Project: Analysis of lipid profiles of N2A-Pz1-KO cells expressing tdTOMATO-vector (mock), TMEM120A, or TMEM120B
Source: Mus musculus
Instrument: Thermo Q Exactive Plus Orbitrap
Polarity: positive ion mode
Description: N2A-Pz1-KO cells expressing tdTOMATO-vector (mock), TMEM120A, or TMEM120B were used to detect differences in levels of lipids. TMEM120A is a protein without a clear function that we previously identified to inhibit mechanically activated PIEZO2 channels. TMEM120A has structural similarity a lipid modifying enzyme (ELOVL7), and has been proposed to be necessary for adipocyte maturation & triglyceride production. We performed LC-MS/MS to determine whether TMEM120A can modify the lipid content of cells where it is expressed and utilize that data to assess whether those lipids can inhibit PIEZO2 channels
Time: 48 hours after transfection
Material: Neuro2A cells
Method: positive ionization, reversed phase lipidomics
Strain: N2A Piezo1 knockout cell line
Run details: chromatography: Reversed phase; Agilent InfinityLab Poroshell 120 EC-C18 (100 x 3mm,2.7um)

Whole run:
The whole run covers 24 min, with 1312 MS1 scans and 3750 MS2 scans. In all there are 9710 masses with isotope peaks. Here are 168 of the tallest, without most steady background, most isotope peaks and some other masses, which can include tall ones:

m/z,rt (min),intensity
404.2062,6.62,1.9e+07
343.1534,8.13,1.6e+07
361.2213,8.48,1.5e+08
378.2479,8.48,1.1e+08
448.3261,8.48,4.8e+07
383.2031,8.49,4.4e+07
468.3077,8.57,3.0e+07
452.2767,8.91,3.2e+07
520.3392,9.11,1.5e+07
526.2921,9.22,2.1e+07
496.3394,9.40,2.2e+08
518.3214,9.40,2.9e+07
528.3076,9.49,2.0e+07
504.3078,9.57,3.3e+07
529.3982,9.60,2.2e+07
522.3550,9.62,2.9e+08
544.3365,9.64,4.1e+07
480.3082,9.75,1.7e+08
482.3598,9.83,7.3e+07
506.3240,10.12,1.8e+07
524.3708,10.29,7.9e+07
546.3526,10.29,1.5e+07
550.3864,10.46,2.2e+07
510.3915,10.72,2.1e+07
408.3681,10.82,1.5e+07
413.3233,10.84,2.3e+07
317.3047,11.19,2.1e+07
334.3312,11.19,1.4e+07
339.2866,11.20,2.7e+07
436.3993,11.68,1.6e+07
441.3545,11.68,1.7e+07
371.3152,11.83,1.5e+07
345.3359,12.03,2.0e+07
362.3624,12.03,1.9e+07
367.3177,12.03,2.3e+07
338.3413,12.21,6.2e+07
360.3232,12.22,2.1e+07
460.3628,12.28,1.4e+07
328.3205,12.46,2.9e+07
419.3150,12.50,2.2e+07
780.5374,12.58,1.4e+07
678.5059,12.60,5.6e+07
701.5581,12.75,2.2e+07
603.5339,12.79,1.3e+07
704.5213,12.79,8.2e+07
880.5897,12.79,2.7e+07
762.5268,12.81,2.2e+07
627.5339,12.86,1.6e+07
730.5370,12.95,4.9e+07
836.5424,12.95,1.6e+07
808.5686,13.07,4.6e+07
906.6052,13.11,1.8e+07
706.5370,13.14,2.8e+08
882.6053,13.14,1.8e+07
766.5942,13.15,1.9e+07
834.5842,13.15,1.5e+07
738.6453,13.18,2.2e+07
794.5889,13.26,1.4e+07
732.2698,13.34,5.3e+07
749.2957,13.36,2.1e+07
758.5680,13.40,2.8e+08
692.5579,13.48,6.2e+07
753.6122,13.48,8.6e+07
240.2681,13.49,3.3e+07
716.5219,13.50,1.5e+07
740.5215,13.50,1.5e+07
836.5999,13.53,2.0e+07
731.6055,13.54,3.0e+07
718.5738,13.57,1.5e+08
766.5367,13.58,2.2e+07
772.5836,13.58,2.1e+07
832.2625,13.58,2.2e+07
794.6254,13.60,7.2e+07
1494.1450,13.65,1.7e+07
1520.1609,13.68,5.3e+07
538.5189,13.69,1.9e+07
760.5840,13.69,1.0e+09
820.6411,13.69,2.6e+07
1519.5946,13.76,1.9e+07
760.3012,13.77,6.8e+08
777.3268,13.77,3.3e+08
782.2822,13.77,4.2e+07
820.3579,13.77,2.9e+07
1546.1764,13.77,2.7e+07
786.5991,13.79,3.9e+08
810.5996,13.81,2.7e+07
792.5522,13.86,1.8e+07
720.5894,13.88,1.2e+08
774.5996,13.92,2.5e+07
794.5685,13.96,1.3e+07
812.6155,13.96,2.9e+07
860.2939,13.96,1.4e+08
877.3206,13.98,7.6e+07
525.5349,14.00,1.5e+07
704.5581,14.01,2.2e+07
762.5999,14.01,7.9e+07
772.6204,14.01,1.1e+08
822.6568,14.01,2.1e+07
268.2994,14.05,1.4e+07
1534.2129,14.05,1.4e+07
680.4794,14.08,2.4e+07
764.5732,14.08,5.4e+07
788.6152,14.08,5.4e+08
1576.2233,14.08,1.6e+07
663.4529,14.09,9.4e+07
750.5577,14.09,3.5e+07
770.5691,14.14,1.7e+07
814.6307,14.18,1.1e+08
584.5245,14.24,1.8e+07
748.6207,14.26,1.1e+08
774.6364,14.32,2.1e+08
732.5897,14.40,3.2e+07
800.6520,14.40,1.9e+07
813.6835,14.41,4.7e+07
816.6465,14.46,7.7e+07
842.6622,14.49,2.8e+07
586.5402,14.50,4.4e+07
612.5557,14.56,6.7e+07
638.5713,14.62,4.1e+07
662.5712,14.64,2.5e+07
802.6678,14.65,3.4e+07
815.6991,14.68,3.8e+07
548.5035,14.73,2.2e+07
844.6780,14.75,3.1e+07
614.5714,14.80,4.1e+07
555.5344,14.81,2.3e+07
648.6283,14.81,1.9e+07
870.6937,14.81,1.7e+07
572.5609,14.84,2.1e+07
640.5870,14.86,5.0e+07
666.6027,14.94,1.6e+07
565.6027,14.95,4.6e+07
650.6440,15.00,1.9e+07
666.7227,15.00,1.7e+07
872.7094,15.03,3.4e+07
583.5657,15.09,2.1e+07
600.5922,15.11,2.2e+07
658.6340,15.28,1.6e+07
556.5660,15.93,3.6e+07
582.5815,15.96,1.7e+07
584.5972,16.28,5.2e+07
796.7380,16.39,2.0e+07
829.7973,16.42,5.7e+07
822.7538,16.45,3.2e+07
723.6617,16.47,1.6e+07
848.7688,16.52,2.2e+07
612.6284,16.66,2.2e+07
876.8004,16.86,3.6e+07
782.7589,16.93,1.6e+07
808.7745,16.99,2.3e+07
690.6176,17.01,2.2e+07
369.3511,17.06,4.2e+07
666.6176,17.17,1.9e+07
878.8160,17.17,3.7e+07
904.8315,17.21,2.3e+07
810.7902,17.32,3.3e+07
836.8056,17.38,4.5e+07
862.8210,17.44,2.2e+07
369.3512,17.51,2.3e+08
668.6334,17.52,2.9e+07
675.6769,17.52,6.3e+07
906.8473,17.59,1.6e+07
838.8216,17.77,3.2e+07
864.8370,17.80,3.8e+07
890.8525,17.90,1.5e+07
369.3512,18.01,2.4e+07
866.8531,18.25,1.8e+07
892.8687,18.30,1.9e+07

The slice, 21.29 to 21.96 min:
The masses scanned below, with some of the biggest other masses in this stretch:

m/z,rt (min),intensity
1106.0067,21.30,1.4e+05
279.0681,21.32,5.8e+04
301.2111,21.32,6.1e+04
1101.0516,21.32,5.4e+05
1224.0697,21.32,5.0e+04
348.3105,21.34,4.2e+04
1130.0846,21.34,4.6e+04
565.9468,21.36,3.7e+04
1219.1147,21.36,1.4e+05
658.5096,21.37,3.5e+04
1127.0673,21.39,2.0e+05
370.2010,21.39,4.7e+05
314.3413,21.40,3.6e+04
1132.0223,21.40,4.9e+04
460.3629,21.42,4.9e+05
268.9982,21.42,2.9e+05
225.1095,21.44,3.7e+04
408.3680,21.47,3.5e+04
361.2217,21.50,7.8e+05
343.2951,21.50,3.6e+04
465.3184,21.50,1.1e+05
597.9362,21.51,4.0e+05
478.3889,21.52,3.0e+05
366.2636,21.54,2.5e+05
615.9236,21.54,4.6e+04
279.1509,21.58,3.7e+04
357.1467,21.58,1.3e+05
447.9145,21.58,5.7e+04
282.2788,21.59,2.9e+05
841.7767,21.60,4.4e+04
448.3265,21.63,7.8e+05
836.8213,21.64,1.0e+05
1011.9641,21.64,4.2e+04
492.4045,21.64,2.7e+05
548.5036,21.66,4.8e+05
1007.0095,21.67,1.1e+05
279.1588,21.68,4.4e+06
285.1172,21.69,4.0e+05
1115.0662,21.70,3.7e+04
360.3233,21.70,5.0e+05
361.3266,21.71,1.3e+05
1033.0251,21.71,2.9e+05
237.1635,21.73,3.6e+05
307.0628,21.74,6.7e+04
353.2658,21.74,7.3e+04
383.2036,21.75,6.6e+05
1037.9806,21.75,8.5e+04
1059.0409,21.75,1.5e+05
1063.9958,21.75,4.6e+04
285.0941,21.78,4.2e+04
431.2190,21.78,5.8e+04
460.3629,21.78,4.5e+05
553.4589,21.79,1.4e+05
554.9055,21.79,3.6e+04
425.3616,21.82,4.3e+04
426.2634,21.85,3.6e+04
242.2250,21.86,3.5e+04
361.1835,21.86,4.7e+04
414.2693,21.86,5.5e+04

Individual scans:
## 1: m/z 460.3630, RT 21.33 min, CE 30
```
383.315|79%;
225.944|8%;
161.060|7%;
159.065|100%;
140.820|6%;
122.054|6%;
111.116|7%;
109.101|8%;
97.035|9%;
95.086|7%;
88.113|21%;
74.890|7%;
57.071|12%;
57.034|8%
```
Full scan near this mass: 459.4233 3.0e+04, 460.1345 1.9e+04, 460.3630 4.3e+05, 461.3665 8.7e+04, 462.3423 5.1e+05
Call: The ion is C25H50NO6+. Likely class: Glycerolipids.
Assigned peaks:
- 161.060 C10H9O2+
- 159.065 C7H11O4+
- 111.116 C8H15+
- 109.101 C8H13+
- 95.086 C7H11+
- 57.071 C4H9+
- 57.034 C3H5O+

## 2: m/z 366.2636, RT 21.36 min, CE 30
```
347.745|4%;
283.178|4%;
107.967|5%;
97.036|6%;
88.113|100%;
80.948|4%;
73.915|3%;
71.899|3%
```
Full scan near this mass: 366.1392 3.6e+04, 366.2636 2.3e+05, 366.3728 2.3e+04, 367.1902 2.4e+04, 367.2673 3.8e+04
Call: Best ion formula, uncertain: C21H36NO4+.
Assigned peaks:
- 88.113 C5H14N+

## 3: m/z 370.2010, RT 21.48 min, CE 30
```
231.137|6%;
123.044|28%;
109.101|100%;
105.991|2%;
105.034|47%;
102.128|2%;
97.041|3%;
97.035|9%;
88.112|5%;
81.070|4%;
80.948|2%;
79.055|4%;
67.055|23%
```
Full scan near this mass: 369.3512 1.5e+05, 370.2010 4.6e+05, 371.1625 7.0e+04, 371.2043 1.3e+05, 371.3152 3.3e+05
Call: The ion is C22H28NO4+. Likely class: Benzene and substituted derivatives.
Assigned peaks:
- 123.044 C7H7O2+
- 109.101 C8H13+
- 105.034 C7H5O+
- 67.055 C5H7+

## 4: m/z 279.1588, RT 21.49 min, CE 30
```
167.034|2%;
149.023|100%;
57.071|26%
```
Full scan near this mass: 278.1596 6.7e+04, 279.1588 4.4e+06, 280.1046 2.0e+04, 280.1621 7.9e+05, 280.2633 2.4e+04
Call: Ion C16H23O4+, likely [M+H]+ of C16H22O4; structure open. Likely class: Benzene and substituted derivatives.
Assigned peaks:
- 149.023 C8H5O3+ (C8H18O lost)
- 57.071 C4H9+

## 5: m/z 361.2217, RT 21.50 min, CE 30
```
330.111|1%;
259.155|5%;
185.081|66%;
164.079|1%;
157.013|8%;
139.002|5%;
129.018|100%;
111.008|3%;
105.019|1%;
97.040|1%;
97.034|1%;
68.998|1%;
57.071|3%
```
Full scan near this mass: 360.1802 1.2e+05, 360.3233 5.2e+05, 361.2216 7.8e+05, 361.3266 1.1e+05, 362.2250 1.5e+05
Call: [M+H]+ of Tributyl citrate (C18H32O7); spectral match. CCCCOC(=O)CC(O)(CC(=O)OCCCC)C(=O)OCCCC. Class: Organic acids and derivatives > Carboxylic acids and derivatives.
Assigned peaks:
- 185.081 C9H13O4+ (C9H20O3 lost)
- 157.013 C6H5O5+
- 129.018 C5H5O4+
- 111.008 C5H3O3+
- 68.998 C3HO2+
- 57.071 C4H9+ from *CCCC

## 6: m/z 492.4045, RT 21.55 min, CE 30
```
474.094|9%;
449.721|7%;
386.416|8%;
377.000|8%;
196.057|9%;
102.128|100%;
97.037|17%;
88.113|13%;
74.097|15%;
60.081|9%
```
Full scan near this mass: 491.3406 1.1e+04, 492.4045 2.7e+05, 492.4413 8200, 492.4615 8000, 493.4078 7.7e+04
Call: Best ion formula, uncertain: C30H54NO4+.

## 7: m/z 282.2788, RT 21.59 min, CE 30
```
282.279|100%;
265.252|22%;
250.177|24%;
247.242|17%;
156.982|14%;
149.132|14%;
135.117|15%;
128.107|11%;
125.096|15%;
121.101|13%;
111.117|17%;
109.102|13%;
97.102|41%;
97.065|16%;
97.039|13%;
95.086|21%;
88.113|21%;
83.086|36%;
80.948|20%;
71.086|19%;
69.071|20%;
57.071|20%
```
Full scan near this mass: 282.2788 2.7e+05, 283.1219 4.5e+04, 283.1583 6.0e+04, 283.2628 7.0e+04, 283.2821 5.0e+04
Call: The ion is C18H36NO+. Likely class: Fatty Acyls.
Assigned peaks:
- 282.279 C18H36NO+ (precursor)
- 247.242 C18H31+ (H2O + NH3 lost)
- 149.132 C11H17+
- 135.117 C10H15+
- 128.107 C7H14NO+ (C11H22 lost)
- 125.096 C8H13O+ (C10H23N lost)
- 121.101 C9H13+
- 111.117 C8H15+ (C10H21NO lost)
- 109.102 C8H13+ (C10H23NO lost)
- 97.102 C7H13+ (C11H23NO lost)
- 97.065 C6H9O+ (C12H27N lost)
- 95.086 C7H11+ (C11H25NO lost)
- 88.113 C5H14N+ (C13H22O lost)
- 83.086 C6H11+ (C12H25NO lost)
- 71.086 C5H11+
- 69.071 C5H9+
- 57.071 C4H9+

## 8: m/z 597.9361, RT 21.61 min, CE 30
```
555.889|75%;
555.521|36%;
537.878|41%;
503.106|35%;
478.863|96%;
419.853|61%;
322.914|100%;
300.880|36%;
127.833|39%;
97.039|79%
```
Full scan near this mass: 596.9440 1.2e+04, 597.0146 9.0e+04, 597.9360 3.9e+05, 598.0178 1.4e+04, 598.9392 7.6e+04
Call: Likely inorganic or metal-containing ion.

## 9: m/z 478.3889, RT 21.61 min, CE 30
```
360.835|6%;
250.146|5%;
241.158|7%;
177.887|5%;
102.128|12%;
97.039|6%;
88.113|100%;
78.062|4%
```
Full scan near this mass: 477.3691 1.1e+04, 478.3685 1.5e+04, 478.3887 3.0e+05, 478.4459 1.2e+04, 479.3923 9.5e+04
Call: Low-mass fragments fit 102.128 C6H16N+, 88.113 C5H14N+.

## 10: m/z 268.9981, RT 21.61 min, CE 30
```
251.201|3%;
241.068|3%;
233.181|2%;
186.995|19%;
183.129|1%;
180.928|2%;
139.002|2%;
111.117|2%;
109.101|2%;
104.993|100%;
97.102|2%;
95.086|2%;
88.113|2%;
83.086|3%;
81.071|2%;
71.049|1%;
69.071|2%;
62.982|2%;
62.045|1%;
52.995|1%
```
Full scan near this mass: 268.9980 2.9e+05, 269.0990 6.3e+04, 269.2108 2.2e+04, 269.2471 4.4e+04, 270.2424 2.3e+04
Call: Probably not a sample metabolite as such: salt cluster ion, C6H9O6Na4+.

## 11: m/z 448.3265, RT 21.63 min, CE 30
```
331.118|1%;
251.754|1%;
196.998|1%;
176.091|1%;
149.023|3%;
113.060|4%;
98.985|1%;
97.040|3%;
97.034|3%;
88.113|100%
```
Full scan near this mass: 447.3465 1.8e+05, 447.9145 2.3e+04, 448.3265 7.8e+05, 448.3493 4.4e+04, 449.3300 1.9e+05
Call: Tentative formulas, best first: C23H46NO7+ 0.82. Low-mass fragments fit 88.113 C5H14N+.

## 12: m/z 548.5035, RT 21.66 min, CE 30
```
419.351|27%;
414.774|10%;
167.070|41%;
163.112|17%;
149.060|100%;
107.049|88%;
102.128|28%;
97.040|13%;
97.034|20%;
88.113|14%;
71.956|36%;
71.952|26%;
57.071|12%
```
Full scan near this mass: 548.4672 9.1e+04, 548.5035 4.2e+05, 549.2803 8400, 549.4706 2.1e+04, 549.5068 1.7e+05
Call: The ion is C35H66NO3+. Likely class: Fatty Acyls.
Assigned peaks:
- 167.070 C9H11O3+
- 163.112 C11H15O+
- 149.060 C9H9O2+
- 107.049 C7H7O+
- 57.071 C4H9+

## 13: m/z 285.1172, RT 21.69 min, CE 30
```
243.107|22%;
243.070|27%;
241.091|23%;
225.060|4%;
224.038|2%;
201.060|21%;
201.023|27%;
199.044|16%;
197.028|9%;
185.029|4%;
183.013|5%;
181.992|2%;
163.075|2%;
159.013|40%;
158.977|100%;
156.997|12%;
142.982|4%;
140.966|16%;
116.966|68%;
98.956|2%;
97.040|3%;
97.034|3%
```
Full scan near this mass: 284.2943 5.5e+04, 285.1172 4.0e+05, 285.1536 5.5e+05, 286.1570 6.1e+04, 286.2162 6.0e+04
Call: Unassigned. The spectrum may be mixed.

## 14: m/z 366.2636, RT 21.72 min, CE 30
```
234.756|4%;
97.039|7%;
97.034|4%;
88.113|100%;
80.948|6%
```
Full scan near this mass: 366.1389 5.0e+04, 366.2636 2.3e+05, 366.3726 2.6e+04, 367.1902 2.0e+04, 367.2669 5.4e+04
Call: The ion is C21H36NO4+.
Assigned peaks:
- 88.113 C5H14N+

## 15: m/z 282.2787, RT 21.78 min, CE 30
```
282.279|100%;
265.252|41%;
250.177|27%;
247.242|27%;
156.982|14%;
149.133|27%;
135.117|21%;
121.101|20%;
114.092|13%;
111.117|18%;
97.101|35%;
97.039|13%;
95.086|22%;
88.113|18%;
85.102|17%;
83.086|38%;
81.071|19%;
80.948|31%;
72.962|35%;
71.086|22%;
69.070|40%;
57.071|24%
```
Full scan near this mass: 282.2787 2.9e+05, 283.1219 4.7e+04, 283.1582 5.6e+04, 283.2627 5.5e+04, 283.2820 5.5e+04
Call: The ion is C18H36NO+. Likely class: Fatty Acyls.
Assigned peaks:
- 282.279 C18H36NO+ (precursor)
- 247.242 C18H31+ (H2O + NH3 lost)
- 149.133 C11H17+
- 135.117 C10H15+
- 121.101 C9H13+
- 114.092 C6H12NO+ (C12H24 lost)
- 111.117 C8H15+ (C10H21NO lost)
- 97.101 C7H13+ (C11H23NO lost)
- 95.086 C7H11+ (C11H25NO lost)
- 88.113 C5H14N+ (C13H22O lost)
- 85.102 C6H13+ (C12H23NO lost)
- 83.086 C6H11+ (C12H25NO lost)
- 81.071 C6H9+
- 71.086 C5H11+
- 69.070 C5H9+
- 57.071 C4H9+

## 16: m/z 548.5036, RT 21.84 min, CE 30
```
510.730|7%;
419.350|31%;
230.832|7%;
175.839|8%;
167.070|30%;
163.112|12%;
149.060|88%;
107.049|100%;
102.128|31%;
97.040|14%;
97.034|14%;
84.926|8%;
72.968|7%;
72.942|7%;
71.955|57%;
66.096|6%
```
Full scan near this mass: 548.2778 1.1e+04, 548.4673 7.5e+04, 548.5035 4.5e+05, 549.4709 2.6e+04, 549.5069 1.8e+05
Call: The ion is C35H66NO3+. Likely class: Fatty Acyls. This scan alone may not settle the call.
Assigned peaks:
- 167.070 C9H11O3+
- 163.112 C11H15O+
- 149.060 C9H9O2+
- 107.049 C7H7O+

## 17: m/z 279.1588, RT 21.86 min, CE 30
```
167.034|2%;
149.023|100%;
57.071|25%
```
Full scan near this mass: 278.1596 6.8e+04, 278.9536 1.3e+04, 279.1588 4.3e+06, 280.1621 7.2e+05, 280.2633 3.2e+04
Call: Ion C16H23O4+, likely [M+H]+ of C16H22O4; structure open. Likely class: Benzene and substituted derivatives.
Assigned peaks:
- 149.023 C8H5O3+ (C8H18O lost)
- 57.071 C4H9+

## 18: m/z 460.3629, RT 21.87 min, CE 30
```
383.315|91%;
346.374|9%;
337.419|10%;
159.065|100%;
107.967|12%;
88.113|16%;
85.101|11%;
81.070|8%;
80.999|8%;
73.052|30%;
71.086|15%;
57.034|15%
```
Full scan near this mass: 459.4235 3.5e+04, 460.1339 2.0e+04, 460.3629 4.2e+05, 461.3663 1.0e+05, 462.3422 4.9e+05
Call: The ion is C25H50NO6+. Likely class: Glycerolipids.
Assigned peaks:
- 159.065 C7H11O4+
- 85.101 C6H13+
- 81.070 C6H9+
- 71.086 C5H11+
- 57.034 C3H5O+

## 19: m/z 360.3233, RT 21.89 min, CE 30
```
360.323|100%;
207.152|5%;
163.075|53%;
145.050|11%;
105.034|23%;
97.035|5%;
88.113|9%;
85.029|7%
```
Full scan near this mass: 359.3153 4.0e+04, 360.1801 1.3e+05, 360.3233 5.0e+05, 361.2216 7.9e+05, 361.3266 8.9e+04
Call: The ion is C22H43NNaO+. Another ion of the same compound would help confirm this.

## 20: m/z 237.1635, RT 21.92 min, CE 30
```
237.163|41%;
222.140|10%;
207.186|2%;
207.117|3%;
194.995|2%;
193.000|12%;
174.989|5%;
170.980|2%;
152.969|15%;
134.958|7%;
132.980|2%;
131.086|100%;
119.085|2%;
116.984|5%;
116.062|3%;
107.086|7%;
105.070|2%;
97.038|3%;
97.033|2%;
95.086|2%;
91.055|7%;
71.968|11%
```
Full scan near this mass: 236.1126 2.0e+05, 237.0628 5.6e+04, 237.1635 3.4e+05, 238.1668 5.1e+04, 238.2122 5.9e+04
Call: Best ion formula, uncertain: C18H21+.
Assigned peaks:
- 237.163 C18H21+ (precursor)
- 131.086 C10H11+ (C8H10 lost)
- 107.086 C8H11+ (C10H10 lost)
- 91.055 C7H7+ (C11H14 lost)
Structure candidates for C18H22O [M+H-H2O]+, most likely first:
- 1,1-bis(3,5-dimethylphenyl)ethanol, Cc1cc(C)cc(C(C)(O)c2cc(C)cc(C)c2)c1: 21%
- 1,1-bis(2,5-dimethylphenyl)ethanol, Cc1ccc(C)c(C(C)(O)c2cc(C)ccc2C)c1: 4%
- 1,1-bis(2,6-dimethylphenyl)ethanol, Cc1cccc(C)c1C(C)(O)c1c(C)cccc1C: 4%
- not listed: 71%

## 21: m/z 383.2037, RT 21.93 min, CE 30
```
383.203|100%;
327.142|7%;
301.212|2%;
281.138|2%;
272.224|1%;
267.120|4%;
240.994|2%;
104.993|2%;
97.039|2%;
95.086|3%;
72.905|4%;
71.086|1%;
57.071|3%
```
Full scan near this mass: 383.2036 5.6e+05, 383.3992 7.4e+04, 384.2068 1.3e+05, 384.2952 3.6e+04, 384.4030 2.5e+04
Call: [M+Na]+ of C18H32O7; a weak lead is Tributyl citrate, CCCCOC(=O)CC(O)(CC(=O)OCCCC)C(=O)OCCCC or something close to it.
Assigned peaks:
- 383.203 C18H32NaO7+ (precursor)
- 327.142 C14H24NaO7+ (C4H8 lost)
- 267.120 C12H20NaO5+ (C6H12O2 lost)
- 95.086 C7H11+
- 71.086 C5H11+
- 57.071 C4H9+
Structure candidates for C18H32O7 [M+Na]+, most likely first:
- Tributyl citrate, CCCCOC(=O)CC(O)(CC(=O)OCCCC)C(=O)OCCCC: 46%
- tris(2-methylpropyl) 2-hydroxypropane-1,2,3-tricarboxylate, CC(C)COC(=O)CC(O)(CC(=O)OCC(C)C)C(=O)OCC(C)C: 23%
- not listed: 31%

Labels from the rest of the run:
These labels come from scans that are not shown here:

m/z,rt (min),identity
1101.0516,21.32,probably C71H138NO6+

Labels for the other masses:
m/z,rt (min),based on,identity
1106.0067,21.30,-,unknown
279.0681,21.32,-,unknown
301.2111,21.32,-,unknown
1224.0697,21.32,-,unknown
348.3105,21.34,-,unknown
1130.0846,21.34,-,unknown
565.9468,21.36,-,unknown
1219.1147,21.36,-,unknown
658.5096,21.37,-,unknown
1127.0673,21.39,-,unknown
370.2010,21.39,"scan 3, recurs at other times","C22H28NO4+ (perhaps background, or a peak's tail)"
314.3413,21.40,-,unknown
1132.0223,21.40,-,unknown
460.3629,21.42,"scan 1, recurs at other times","C25H50NO6+ (perhaps background, or a peak's tail)"
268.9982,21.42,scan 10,probably a salt cluster ion
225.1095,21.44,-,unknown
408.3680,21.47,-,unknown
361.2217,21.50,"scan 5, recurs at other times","putatively Tributyl citrate, C18H32O7 [M+H]+, usually a lab contaminant (perhaps background, or a peak's tail)"
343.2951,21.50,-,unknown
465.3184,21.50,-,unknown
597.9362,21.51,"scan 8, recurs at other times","probably an inorganic or metal-containing ion (perhaps background, or a peak's tail)"
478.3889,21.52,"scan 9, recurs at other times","unknown (perhaps background, or a peak's tail)"
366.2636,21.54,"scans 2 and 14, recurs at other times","tentatively C21H36NO4+ (perhaps background, or a peak's tail)"
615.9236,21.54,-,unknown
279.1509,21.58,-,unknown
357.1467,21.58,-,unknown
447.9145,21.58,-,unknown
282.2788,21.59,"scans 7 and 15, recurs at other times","C18H36NO+ (perhaps background, or a peak's tail)"
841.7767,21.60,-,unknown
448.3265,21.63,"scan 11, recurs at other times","unknown (perhaps background, or a peak's tail)"
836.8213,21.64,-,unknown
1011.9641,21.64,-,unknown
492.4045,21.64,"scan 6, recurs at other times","tentatively C30H54NO4+ (perhaps background, or a peak's tail)"
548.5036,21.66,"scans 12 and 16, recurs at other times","C35H66NO3+ (perhaps background, or a peak's tail)"
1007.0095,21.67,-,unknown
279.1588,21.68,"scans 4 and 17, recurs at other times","probably C16H22O4 [M+H]+ (perhaps background, or a peak's tail)"
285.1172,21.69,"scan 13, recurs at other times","unknown (perhaps background, or a peak's tail)"
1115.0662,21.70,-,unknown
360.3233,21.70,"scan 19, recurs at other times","probably C22H43NNaO+ (perhaps background, or a peak's tail)"
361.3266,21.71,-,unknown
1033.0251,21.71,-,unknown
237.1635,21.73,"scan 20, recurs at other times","tentatively C18H21+ (perhaps background, or a peak's tail)"
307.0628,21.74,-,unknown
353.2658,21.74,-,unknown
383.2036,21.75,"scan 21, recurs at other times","tentatively Tributyl citrate or an isomer, C18H32O7 [M+Na]+, usually a lab contaminant (perhaps background, or a peak's tail)"
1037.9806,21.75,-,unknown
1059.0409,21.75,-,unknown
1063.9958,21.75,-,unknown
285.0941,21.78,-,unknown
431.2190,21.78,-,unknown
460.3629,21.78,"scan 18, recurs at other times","C25H50NO6+ (perhaps background, or a peak's tail)"
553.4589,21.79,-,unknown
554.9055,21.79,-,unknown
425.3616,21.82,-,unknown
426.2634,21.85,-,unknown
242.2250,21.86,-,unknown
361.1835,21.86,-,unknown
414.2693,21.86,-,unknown